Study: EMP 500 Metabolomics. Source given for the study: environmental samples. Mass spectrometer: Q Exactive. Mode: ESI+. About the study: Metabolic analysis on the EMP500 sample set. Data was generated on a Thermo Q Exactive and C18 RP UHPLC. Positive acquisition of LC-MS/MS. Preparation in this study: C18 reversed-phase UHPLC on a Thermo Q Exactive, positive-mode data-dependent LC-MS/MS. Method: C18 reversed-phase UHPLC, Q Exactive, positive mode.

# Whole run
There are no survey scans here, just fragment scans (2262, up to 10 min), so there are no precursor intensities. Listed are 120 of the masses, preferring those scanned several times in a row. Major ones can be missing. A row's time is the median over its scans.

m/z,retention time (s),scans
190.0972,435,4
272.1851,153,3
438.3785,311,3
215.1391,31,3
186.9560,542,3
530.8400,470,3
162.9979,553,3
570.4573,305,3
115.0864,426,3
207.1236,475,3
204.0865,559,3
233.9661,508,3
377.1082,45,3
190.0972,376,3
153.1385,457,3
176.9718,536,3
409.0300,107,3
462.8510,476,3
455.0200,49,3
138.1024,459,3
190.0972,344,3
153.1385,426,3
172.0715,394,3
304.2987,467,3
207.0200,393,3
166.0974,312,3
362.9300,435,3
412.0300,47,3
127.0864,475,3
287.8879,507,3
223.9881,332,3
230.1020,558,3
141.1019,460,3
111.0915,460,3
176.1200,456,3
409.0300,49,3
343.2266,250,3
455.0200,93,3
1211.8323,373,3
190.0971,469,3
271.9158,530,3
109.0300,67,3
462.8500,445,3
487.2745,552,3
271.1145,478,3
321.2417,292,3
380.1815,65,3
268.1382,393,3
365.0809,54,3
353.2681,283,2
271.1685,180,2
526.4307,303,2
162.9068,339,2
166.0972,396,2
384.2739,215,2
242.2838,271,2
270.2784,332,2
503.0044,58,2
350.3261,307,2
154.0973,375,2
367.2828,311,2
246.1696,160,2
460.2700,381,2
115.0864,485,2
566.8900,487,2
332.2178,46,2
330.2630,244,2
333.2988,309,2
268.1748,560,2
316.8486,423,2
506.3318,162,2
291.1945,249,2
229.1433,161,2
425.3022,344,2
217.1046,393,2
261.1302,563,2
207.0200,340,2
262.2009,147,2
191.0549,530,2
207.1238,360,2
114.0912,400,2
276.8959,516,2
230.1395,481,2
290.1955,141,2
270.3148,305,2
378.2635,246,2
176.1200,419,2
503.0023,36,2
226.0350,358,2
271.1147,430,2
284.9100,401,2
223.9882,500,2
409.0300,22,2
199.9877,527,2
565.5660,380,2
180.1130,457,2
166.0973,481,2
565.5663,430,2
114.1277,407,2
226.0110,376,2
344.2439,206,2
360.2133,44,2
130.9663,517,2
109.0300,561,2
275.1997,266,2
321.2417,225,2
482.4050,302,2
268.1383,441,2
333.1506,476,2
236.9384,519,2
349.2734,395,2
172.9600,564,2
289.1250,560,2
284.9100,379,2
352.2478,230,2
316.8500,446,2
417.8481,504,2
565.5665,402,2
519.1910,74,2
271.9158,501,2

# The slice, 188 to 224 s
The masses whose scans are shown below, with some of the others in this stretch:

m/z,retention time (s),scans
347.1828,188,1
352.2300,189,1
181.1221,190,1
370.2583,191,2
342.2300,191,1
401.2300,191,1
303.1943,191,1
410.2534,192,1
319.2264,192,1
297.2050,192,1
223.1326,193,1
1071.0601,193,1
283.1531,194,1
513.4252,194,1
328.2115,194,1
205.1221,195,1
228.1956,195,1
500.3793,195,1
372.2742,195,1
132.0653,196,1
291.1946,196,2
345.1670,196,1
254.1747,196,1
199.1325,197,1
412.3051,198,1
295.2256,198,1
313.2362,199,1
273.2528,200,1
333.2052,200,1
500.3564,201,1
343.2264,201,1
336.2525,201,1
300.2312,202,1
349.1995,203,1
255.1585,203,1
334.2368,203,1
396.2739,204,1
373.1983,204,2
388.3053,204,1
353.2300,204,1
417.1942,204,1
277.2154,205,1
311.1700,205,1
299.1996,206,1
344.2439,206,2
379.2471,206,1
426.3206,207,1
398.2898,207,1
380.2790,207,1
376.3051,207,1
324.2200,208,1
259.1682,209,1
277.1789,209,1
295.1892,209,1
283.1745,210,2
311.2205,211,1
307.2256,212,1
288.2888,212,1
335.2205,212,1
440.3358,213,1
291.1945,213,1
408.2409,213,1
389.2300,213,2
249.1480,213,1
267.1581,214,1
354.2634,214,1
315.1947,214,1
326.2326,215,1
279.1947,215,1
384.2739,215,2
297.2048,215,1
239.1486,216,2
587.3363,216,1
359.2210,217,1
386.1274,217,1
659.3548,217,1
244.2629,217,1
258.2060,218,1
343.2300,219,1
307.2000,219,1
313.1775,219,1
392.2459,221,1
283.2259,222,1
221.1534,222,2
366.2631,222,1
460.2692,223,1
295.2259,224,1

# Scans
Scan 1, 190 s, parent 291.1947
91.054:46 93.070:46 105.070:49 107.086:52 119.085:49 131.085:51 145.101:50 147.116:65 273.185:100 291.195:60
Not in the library, but it fragments like 8-[3-oxo-2-[(E)-pent-2-enyl]cyclopenten-1-yl]octanoic acid (CCC=CCC1=C(CCCCCCCC(=O)O)CCC1=O) offset by -2.0157 = -H2. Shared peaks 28, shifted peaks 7. So [M+H]+ of C18H26O3. Probably two fewer hydrogens (one more ring or double bond); the site is not known. The scaffold is a hypothesis.
Assigned peaks: m/z 291.195 C18H27O3+ (precursor); m/z 273.185 C18H25O2+ (H2O lost); m/z 147.116 C11H15+; m/z 145.101 C11H13+; m/z 131.085 C10H11+; m/z 119.085 C9H11+; m/z 107.086 C8H11+; m/z 105.070 C8H9+; m/z 93.070 C7H9+; m/z 91.054 C7H7+

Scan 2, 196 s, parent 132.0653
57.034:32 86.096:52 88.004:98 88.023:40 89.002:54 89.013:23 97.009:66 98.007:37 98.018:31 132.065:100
Ion formula probably C5H10NO3+. This spectrum alone may not be enough to confirm it. Much of the strong signal is not assigned to this ion.

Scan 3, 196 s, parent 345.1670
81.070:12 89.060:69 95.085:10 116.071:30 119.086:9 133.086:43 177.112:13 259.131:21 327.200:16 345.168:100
Composition C18H26NaO5+; not identified further. This ion alone may not settle the call.
Assigned peaks: m/z 345.168 C18H26NaO5+ (precursor); m/z 259.131 C14H20NaO3+ (C4H6O2 lost); m/z 119.086 C9H11+; m/z 95.085 C7H11+; m/z 81.070 C6H9+

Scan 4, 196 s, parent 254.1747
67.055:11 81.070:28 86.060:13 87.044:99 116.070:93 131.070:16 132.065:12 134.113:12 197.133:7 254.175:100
Composition C14H24NO3+; not identified further.
Assigned peaks: m/z 254.175 C14H24NO3+ (precursor); m/z 132.065 C5H10NO3+; m/z 131.070 C6H11O3+; m/z 116.070 C5H10NO2+; m/z 87.044 C4H7O2+; m/z 86.060 C4H8NO+; m/z 81.070 C6H9+; m/z 67.055 C5H7+

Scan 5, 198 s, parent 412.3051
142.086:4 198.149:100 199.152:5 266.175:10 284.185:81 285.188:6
C23H42NO5+; most likely C23H41NO5 as [M+H]+. No structure assigned.
Assigned peaks: m/z 284.185 C15H26NO4+; m/z 266.175 C15H24NO3+; m/z 198.149 C11H20NO2+; m/z 142.086 C7H12NO2+

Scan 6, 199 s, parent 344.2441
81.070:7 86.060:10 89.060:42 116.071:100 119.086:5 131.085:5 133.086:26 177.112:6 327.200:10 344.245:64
Ion formula probably C18H34NO5+. A better scan would help confirm this.
Assigned peaks: m/z 344.245 C18H34NO5+ (precursor); m/z 131.085 C10H11+; m/z 119.086 C9H11+; m/z 81.070 C6H9+

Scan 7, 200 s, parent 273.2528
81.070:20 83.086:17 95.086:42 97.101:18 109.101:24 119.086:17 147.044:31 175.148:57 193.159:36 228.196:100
Losses from the precursor: C2H7N to 228.196. By mass alone: 97.101 C7H13+, 83.086 C6H11+. Formula candidates: C15H33N2O2+, score 0.14.

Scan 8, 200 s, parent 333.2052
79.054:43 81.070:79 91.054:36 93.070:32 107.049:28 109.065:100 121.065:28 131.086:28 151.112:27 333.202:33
C20H29O4+; most likely C20H28O4 as [M+H]+. No structure assigned. A better scan would help confirm this.
Chance of each structure for C20H28O4 [M+H]+: 18% 7-[2-oxo-5-(3-oxooct-1-enyl)cyclopentyl]hept-5-ynoic acid, CCCCCC(=O)C=CC1CCC(=O)C1CC#CCCCC(=O)O; 82% other
Assigned peaks: m/z 333.202 C20H29O4+ (precursor); m/z 151.112 C10H15O+; m/z 131.086 C10H11+; m/z 121.065 C8H9O+; m/z 109.065 C7H9O+; m/z 107.049 C7H7O+; m/z 93.070 C7H9+; m/z 91.054 C7H7+; m/z 81.070 C6H9+; m/z 79.054 C6H7+

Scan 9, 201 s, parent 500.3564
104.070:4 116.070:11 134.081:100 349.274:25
Ion formula probably C27H50NO7+.
Assigned peaks: m/z 349.274 C22H37O3+; m/z 134.081 C5H12NO3+; m/z 116.070 C5H10NO2+

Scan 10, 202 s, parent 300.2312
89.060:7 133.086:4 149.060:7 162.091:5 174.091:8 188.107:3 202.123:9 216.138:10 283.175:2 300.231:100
Ion formula probably C20H30NO+.
Assigned peaks: m/z 300.231 C20H30NO+ (precursor); m/z 216.138 C14H18NO+ (C6H12 lost); m/z 202.123 C13H16NO+ (C7H14 lost); m/z 188.107 C12H14NO+; m/z 174.091 C11H12NO+; m/z 162.091 C10H12NO+

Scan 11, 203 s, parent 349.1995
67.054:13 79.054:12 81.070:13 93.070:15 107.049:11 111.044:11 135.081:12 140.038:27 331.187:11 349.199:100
C20H29O5+; most likely C20H28O5 as [M+H]+. No structure assigned. A better scan would help confirm this.
Assigned peaks: m/z 349.199 C20H29O5+ (precursor); m/z 135.081 C9H11O+; m/z 111.044 C6H7O2+; m/z 107.049 C7H7O+; m/z 93.070 C7H9+; m/z 81.070 C6H9+; m/z 79.054 C6H7+; m/z 67.054 C5H7+

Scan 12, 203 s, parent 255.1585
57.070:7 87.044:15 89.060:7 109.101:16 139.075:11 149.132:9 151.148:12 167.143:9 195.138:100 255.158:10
C14H23O4+; most likely C14H22O4 as [M+H]+. No structure assigned.
Assigned peaks: m/z 255.158 C14H23O4+ (precursor); m/z 195.138 C12H19O2+ (C2H4O2 lost); m/z 167.143 C11H19O+ (C3H4O3 lost); m/z 151.148 C11H19+; m/z 149.132 C11H17+; m/z 139.075 C8H11O2+; m/z 109.101 C8H13+; m/z 87.044 C4H7O2+; m/z 57.070 C4H9+

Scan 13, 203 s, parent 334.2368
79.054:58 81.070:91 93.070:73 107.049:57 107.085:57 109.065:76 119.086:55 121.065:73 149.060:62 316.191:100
C20H32NO3+; most likely C20H28O3 as [M+NH4]+. No structure assigned.
Assigned peaks: m/z 149.060 C9H9O2+; m/z 121.065 C8H9O+; m/z 119.086 C9H11+; m/z 109.065 C7H9O+; m/z 107.085 C8H11+; m/z 107.049 C7H7O+; m/z 93.070 C7H9+; m/z 81.070 C6H9+; m/z 79.054 C6H7+

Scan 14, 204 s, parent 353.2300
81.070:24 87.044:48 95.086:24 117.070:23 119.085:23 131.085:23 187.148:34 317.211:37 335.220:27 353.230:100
Ion formula probably C20H33O5+. A better scan would help confirm this.
Assigned peaks: m/z 353.230 C20H33O5+ (precursor); m/z 317.211 C20H29O3+ (2 H2O lost); m/z 187.148 C14H19+; m/z 131.085 C10H11+; m/z 119.085 C9H11+; m/z 117.070 C9H9+; m/z 95.086 C7H11+; m/z 87.044 C4H7O2+; m/z 81.070 C6H9+

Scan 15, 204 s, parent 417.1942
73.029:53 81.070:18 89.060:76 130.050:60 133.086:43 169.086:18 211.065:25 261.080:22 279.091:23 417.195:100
By mass alone: 133.086 C6H13O3+, 130.050 C5H8NO3+, 89.060 C4H9O2+, 81.070 C6H9+, 73.029 C3H5O2+. Possible markers: 133.086 (polyethylene glycol unit), 89.060 (polyethylene glycol unit).

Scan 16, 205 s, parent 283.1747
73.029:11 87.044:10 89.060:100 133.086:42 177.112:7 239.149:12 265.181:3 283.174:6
[M+H]+ of Hexaethylene glycol (C12H26O7); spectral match. OCCOCCOCCOCCOCCOCCO A positional isomer or stereoisomer could give the same spectrum.
Assigned peaks: m/z 283.174 C12H27O7+ (precursor); m/z 239.149 C10H23O6+ (C2H4O lost); m/z 177.112 C8H17O4+ from *CCOCCOCCOCCO; m/z 133.086 C6H13O3+ from *CCOCCOCCO; m/z 89.060 C4H9O2+ from *CCOCCO; m/z 87.044 C4H7O2+

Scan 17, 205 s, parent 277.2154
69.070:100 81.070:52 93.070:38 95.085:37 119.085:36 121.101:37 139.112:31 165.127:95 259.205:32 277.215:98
Composition C18H29O2+; not identified further.
Assigned peaks: m/z 277.215 C18H29O2+ (precursor); m/z 259.205 C18H27O+ (H2O lost); m/z 165.127 C11H17O+; m/z 139.112 C9H15O+; m/z 121.101 C9H13+; m/z 119.085 C9H11+; m/z 95.085 C7H11+; m/z 93.070 C7H9+; m/z 81.070 C6H9+; m/z 69.070 C5H9+

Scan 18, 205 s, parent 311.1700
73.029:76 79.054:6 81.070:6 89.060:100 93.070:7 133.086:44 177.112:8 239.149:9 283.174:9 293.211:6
C13H27O8+; most likely C13H26O8 as [M+H]+. No structure assigned.
Chance of each structure for C13H26O8 [M+H]+: 56% O=COCCOCCOCCOCCOCCOCCO; 3% O=C(O)CCOCCOCCOCCOCCOCCO; 41% other
Assigned peaks: m/z 283.174 C12H27O7+ (CO lost); m/z 239.149 C10H23O6+ (C3H4O2 lost); m/z 177.112 C8H17O4+; m/z 133.086 C6H13O3+; m/z 93.070 C7H9+; m/z 89.060 C4H9O2+; m/z 81.070 C6H9+; m/z 79.054 C6H7+; m/z 73.029 C3H5O2+

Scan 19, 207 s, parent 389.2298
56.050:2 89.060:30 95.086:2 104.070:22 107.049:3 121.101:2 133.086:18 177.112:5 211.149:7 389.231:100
Ion formula probably C23H33O5+. A better scan would help confirm this.
Assigned peaks: m/z 389.231 C23H33O5+ (precursor); m/z 211.149 C16H19+; m/z 121.101 C9H13+; m/z 107.049 C7H7O+; m/z 95.086 C7H11+

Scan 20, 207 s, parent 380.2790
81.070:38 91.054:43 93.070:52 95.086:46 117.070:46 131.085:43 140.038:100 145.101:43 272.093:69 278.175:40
Composition C22H38NO4+; not identified further.
Assigned peaks: m/z 278.175 C16H24NO3+; m/z 145.101 C11H13+; m/z 131.085 C10H11+; m/z 117.070 C9H9+; m/z 95.086 C7H11+; m/z 93.070 C7H9+; m/z 91.054 C7H7+; m/z 81.070 C6H9+

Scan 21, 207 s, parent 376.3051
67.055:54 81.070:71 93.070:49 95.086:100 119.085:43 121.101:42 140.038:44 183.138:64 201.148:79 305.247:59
C20H42NO5+; most likely C20H38O5 as [M+NH4]+. No structure assigned.
Assigned peaks: m/z 305.247 C20H33O2+; m/z 201.148 C11H21O3+; m/z 183.138 C11H19O2+; m/z 121.101 C9H13+; m/z 119.085 C9H11+; m/z 95.086 C7H11+; m/z 93.070 C7H9+; m/z 81.070 C6H9+; m/z 67.055 C5H7+

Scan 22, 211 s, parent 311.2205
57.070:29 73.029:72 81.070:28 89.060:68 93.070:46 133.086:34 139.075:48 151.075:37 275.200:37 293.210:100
Composition C18H31O4+; not identified further.
Assigned peaks: m/z 293.210 C18H29O3+ (H2O lost); m/z 275.200 C18H27O2+ (2 H2O lost); m/z 151.075 C9H11O2+; m/z 139.075 C8H11O2+; m/z 93.070 C7H9+; m/z 81.070 C6H9+; m/z 73.029 C3H5O2+; m/z 57.070 C4H9+

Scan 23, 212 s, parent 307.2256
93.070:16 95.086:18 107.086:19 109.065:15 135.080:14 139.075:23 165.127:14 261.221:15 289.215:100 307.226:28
Composition C19H31O3+; not identified further.
Assigned peaks: m/z 307.226 C19H31O3+ (precursor); m/z 289.215 C19H29O2+ (H2O lost); m/z 261.221 C18H29O+ (CH2O2 lost); m/z 165.127 C11H17O+; m/z 139.075 C8H11O2+; m/z 135.080 C9H11O+; m/z 109.065 C7H9O+; m/z 107.086 C8H11+; m/z 95.086 C7H11+; m/z 93.070 C7H9+

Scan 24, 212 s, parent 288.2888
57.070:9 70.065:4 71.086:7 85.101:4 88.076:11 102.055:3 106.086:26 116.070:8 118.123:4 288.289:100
Composition C17H38NO2+; not identified further.
Assigned peaks: m/z 288.289 C17H38NO2+ (precursor); m/z 85.101 C6H13+; m/z 71.086 C5H11+; m/z 57.070 C4H9+

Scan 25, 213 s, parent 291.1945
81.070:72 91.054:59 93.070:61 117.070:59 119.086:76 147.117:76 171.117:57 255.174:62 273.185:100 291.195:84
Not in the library, but it fragments like 8-[3-oxo-2-[(E)-pent-2-enyl]cyclopenten-1-yl]octanoic acid (CCC=CCC1=C(CCCCCCCC(=O)O)CCC1=O) offset by -2.0157 = -H2. 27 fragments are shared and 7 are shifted. Formula C18H26O3, [M+H]+. The link is tentative.
Assigned peaks: m/z 291.195 C18H27O3+ (precursor); m/z 273.185 C18H25O2+ (H2O lost); m/z 255.174 C18H23O+ (2 H2O lost); m/z 171.117 C13H15+; m/z 147.117 C11H15+; m/z 119.086 C9H11+; m/z 117.070 C9H9+; m/z 93.070 C7H9+; m/z 91.054 C7H7+; m/z 81.070 C6H9+

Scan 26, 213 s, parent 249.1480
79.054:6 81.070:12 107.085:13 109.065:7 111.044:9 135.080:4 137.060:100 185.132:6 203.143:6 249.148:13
Composition C15H21O3+; not identified further.
Assigned peaks: m/z 249.148 C15H21O3+ (precursor); m/z 203.143 C14H19O+ (CH2O2 lost); m/z 185.132 C14H17+ (CH2O2 + H2O lost); m/z 137.060 C8H9O2+; m/z 135.080 C9H11O+; m/z 111.044 C6H7O2+; m/z 109.065 C7H9O+; m/z 107.085 C8H11+; m/z 81.070 C6H9+; m/z 79.054 C6H7+

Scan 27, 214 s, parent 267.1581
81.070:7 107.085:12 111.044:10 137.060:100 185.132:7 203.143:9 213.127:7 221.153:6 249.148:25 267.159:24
Composition C15H23O4+; not identified further.
Assigned peaks: m/z 267.159 C15H23O4+ (precursor); m/z 249.148 C15H21O3+ (H2O lost); m/z 221.153 C14H21O2+ (CH2O2 lost); m/z 213.127 C15H17O+ (3 H2O lost); m/z 203.143 C14H19O+ (CH2O2 + H2O lost); m/z 185.132 C14H17+; m/z 137.060 C8H9O2+; m/z 111.044 C6H7O2+; m/z 107.085 C8H11+; m/z 81.070 C6H9+

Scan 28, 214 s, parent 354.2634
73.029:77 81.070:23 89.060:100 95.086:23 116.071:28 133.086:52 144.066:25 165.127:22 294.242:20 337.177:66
Composition C20H36NO4+; not identified further.
Assigned peaks: m/z 294.242 C18H32NO2+ (C2H4O2 lost); m/z 165.127 C11H17O+; m/z 95.086 C7H11+; m/z 81.070 C6H9+; m/z 73.029 C3H5O2+

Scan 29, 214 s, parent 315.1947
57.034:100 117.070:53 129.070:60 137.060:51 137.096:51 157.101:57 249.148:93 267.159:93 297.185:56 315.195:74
Composition C20H27O3+; not identified further.
Assigned peaks: m/z 315.195 C20H27O3+ (precursor); m/z 297.185 C20H25O2+ (H2O lost); m/z 249.148 C15H21O3+ (C5H6 lost); m/z 157.101 C12H13+; m/z 137.096 C9H13O+; m/z 137.060 C8H9O2+; m/z 129.070 C10H9+; m/z 117.070 C9H9+; m/z 57.034 C3H5O+

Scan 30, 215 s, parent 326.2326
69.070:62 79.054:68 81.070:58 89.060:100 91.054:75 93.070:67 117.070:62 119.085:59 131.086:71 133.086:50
C18H32NO4+; most likely C18H28O4 as [M+NH4]+. No structure assigned.
Assigned peaks: m/z 131.086 C10H11+; m/z 119.085 C9H11+; m/z 117.070 C9H9+; m/z 93.070 C7H9+; m/z 91.054 C7H7+; m/z 81.070 C6H9+; m/z 79.054 C6H7+; m/z 69.070 C5H9+

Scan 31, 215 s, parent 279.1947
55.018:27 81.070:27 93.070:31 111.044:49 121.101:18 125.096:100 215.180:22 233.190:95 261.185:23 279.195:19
Composition C17H27O3+; not identified further.
Assigned peaks: m/z 279.195 C17H27O3+ (precursor); m/z 261.185 C17H25O2+ (H2O lost); m/z 233.190 C16H25O+ (CH2O2 lost); m/z 215.180 C16H23+ (CH2O2 + H2O lost); m/z 125.096 C8H13O+; m/z 121.101 C9H13+; m/z 111.044 C6H7O2+; m/z 93.070 C7H9+; m/z 81.070 C6H9+; m/z 55.018 C3H3O+

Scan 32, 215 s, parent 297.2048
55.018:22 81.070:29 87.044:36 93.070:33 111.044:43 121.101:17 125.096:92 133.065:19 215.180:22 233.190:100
Ion formula probably C17H29O4+.
Assigned peaks: m/z 233.190 C16H25O+ (CH2O2 + H2O lost); m/z 215.180 C16H23+; m/z 133.065 C9H9O+; m/z 125.096 C8H13O+; m/z 121.101 C9H13+; m/z 111.044 C6H7O2+; m/z 93.070 C7H9+; m/z 87.044 C4H7O2+; m/z 81.070 C6H9+; m/z 55.018 C3H3O+

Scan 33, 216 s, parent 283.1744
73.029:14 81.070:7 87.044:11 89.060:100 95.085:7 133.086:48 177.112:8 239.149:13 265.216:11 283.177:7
Level 3: C12H26O7 | [M+H]+ | Hexaethylene glycol or isomer | OCCOCCOCCOCCOCCOCCO.
Assigned peaks: m/z 283.177 C12H27O7+ (precursor); m/z 239.149 C10H23O6+ (C2H4O lost); m/z 177.112 C8H17O4+; m/z 133.086 C6H13O3+; m/z 89.060 C4H9O2+; m/z 87.044 C4H7O2+

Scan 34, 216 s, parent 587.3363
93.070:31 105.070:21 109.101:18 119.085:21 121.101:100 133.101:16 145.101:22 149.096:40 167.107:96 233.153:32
Formula candidates: C37H47O6+, score 0.59; C25H51N2O13+, score 0.28. If right, neutral C37H46O6, [M+H]+. If C37H47O6+: peaks explained: 233.153 C15H21O2+, 167.107 C10H15O2+, 149.096 C10H13O+, 145.101 C11H13+, 133.101 C10H13+, 121.101 C9H13+, 119.085 C9H11+, 109.101 C8H13+, 105.070 C8H9+, 93.070 C7H9+.

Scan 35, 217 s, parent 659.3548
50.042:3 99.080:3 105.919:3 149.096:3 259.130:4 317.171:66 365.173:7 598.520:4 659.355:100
Ion formula probably C38H52NaO8+.
Assigned peaks: m/z 659.355 C38H52NaO8+ (precursor); m/z 365.173 C21H26NaO4+; m/z 317.171 C17H26NaO4+; m/z 259.130 C14H20NaO3+; m/z 149.096 C10H13O+; m/z 99.080 C6H11O+

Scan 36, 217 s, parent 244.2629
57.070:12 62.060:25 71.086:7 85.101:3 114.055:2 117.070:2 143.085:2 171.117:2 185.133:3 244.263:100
C15H34NO+; most likely C15H33NO as [M+H]+. No structure assigned.
Chance of each structure for C15H33NO [M+H]+: 15% 2-(tridecan-2-ylamino)ethanol, CCCCCCCCCCCC(C)NCCO; 85% other
Assigned peaks: m/z 244.263 C15H34NO+ (precursor); m/z 85.101 C6H13+; m/z 71.086 C5H11+; m/z 62.060 C2H8NO+; m/z 57.070 C4H9+

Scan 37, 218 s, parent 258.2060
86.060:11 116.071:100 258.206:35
Composition C14H28NO3+; not identified further.
Assigned peaks: m/z 258.206 C14H28NO3+ (precursor); m/z 116.071 C5H10NO2+; m/z 86.060 C4H8NO+

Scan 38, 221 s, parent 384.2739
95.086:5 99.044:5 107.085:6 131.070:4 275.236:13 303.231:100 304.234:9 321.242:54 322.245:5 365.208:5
Level 3: related to the [M+NH4]+ ion of 5-(1,2,4a,5-tetramethyl-7-oxo-3,4,8,8a-tetrahydro-2H-naphthalen-1-yl)-3-methylpentanoic acid, CC1=CC(=O)CC2C1(C)CCC(C)C2(C)CCC(C)CC(=O)O, with +CH2O2 (+46.0055 Da). (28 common, 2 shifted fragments) Formula C21H34O5, [M+NH4]+. The scaffold is a hypothesis.
Assigned peaks: m/z 321.242 C20H33O3+ (CH5NO2 lost); m/z 303.231 C20H31O2+; m/z 275.236 C19H31O+; m/z 107.085 C8H11+; m/z 95.086 C7H11+

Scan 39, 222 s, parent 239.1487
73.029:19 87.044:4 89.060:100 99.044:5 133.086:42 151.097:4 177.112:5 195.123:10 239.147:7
Composition C10H23O6+; not identified further. Likely class: Organooxygen compounds.
Assigned peaks: m/z 239.147 C10H23O6+ (precursor); m/z 195.123 C8H19O5+ (C2H4O lost); m/z 177.112 C8H17O4+ (C2H6O2 lost); m/z 151.097 C6H15O4+ (C4H8O2 lost); m/z 133.086 C6H13O3+; m/z 99.044 C5H7O2+; m/z 89.060 C4H9O2+; m/z 87.044 C4H7O2+; m/z 73.029 C3H5O2+

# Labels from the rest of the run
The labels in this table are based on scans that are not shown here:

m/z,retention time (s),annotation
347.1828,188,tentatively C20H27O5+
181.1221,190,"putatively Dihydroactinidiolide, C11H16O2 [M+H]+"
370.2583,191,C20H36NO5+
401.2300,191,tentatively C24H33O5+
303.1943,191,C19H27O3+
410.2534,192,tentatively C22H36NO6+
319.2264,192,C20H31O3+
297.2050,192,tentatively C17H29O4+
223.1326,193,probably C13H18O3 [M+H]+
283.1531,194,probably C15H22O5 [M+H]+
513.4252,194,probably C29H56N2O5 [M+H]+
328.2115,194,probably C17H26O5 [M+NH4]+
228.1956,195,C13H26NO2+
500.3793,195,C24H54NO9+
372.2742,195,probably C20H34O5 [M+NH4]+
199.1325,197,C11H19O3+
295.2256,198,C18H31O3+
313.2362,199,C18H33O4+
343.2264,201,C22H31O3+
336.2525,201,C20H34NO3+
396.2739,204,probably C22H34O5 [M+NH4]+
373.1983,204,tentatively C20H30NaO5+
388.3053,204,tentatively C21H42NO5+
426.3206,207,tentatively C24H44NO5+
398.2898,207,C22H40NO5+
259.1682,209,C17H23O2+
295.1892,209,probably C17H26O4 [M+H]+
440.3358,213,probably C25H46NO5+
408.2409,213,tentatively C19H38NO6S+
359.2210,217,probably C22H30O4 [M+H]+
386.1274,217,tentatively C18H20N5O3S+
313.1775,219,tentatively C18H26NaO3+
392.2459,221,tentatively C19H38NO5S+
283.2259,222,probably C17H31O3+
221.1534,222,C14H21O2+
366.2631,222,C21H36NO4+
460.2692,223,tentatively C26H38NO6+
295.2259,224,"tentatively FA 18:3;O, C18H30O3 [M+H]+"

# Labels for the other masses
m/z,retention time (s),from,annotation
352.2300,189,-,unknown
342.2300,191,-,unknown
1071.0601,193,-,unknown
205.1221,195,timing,probably [M+H-H2O]+ of the molecule that gives 223.1326 (C13H18O3)
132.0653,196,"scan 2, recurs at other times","tentatively C5H10NO3+ (the spectrum may be mixed) (perhaps background, or a peak's tail)"
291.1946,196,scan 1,probably C18H26O3 [M+H]+
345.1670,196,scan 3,probably C18H26NaO5+
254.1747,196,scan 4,C14H24NO3+
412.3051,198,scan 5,probably C23H41NO5 [M+H]+
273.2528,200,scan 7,unknown
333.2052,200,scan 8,probably C20H28O4 [M+H]+
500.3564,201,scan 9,tentatively C27H50NO7+
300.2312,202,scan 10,tentatively C20H30NO+
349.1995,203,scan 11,probably C20H28O5 [M+H]+
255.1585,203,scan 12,probably C14H22O4 [M+H]+
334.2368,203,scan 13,probably C20H28O3 [M+NH4]+
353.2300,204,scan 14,tentatively C20H33O5+
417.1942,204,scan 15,unknown
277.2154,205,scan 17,C18H29O2+
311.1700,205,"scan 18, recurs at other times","probably C13H26O8 [M+H]+ (perhaps background, or a peak's tail)"
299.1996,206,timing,probably [M+H-H2O]+ of the molecule that gives 334.2368 (C20H28O3)
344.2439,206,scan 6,tentatively C18H34NO5+
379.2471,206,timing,probably [M+H]+ of the molecule that gives 396.2739 (C22H34O5)
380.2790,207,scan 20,C22H38NO4+
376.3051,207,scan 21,probably C20H38O5 [M+NH4]+
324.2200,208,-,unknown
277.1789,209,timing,probably [M+H-H2O]+ of the molecule that gives 295.1892 (C17H26O4)
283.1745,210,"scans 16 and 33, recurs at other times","putatively Hexaethylene glycol, C12H26O7 [M+H]+, usually a lab contaminant (perhaps background, or a peak's tail)"
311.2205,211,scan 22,C18H31O4+
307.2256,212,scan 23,C19H31O3+
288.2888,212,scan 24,C17H38NO2+
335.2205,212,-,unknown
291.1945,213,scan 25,probably C18H26O3 [M+H]+
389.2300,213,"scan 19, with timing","tentatively C23H33O5+, though it may just be [M+Na]+ of the molecule that gives 384.2739 (C21H34O5)"
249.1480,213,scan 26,C15H21O3+
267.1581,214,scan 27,C15H23O4+
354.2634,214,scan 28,C20H36NO4+
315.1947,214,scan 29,C20H27O3+
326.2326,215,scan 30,probably C18H28O4 [M+NH4]+
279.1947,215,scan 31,C17H27O3+
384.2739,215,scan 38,probably C21H34O5 [M+NH4]+
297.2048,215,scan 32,tentatively C17H29O4+
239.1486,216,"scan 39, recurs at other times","C10H23O6+ (perhaps background, or a peak's tail)"
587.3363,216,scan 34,unknown
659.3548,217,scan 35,tentatively C38H52NaO8+
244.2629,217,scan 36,probably C15H33NO [M+H]+
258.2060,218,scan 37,C14H28NO3+
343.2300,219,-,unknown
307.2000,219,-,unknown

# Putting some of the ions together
- At 193 s, 2 masses probably come from one molecule, C13H18O3: 223.1326 [M+H]+ and 205.1221 [M+H-H2O]+.
- At 203 s, 2 masses probably come from one molecule, C20H28O3: 334.2368 [M+NH4]+ and 299.1996 [M+H-H2O]+.
- At 204 s, 2 masses probably come from one molecule, C22H34O5: 396.2739 [M+NH4]+ and 379.2471 [M+H]+.
- At 209 s, 2 masses probably come from one molecule, C17H26O4: 295.1892 [M+H]+ and 277.1789 [M+H-H2O]+.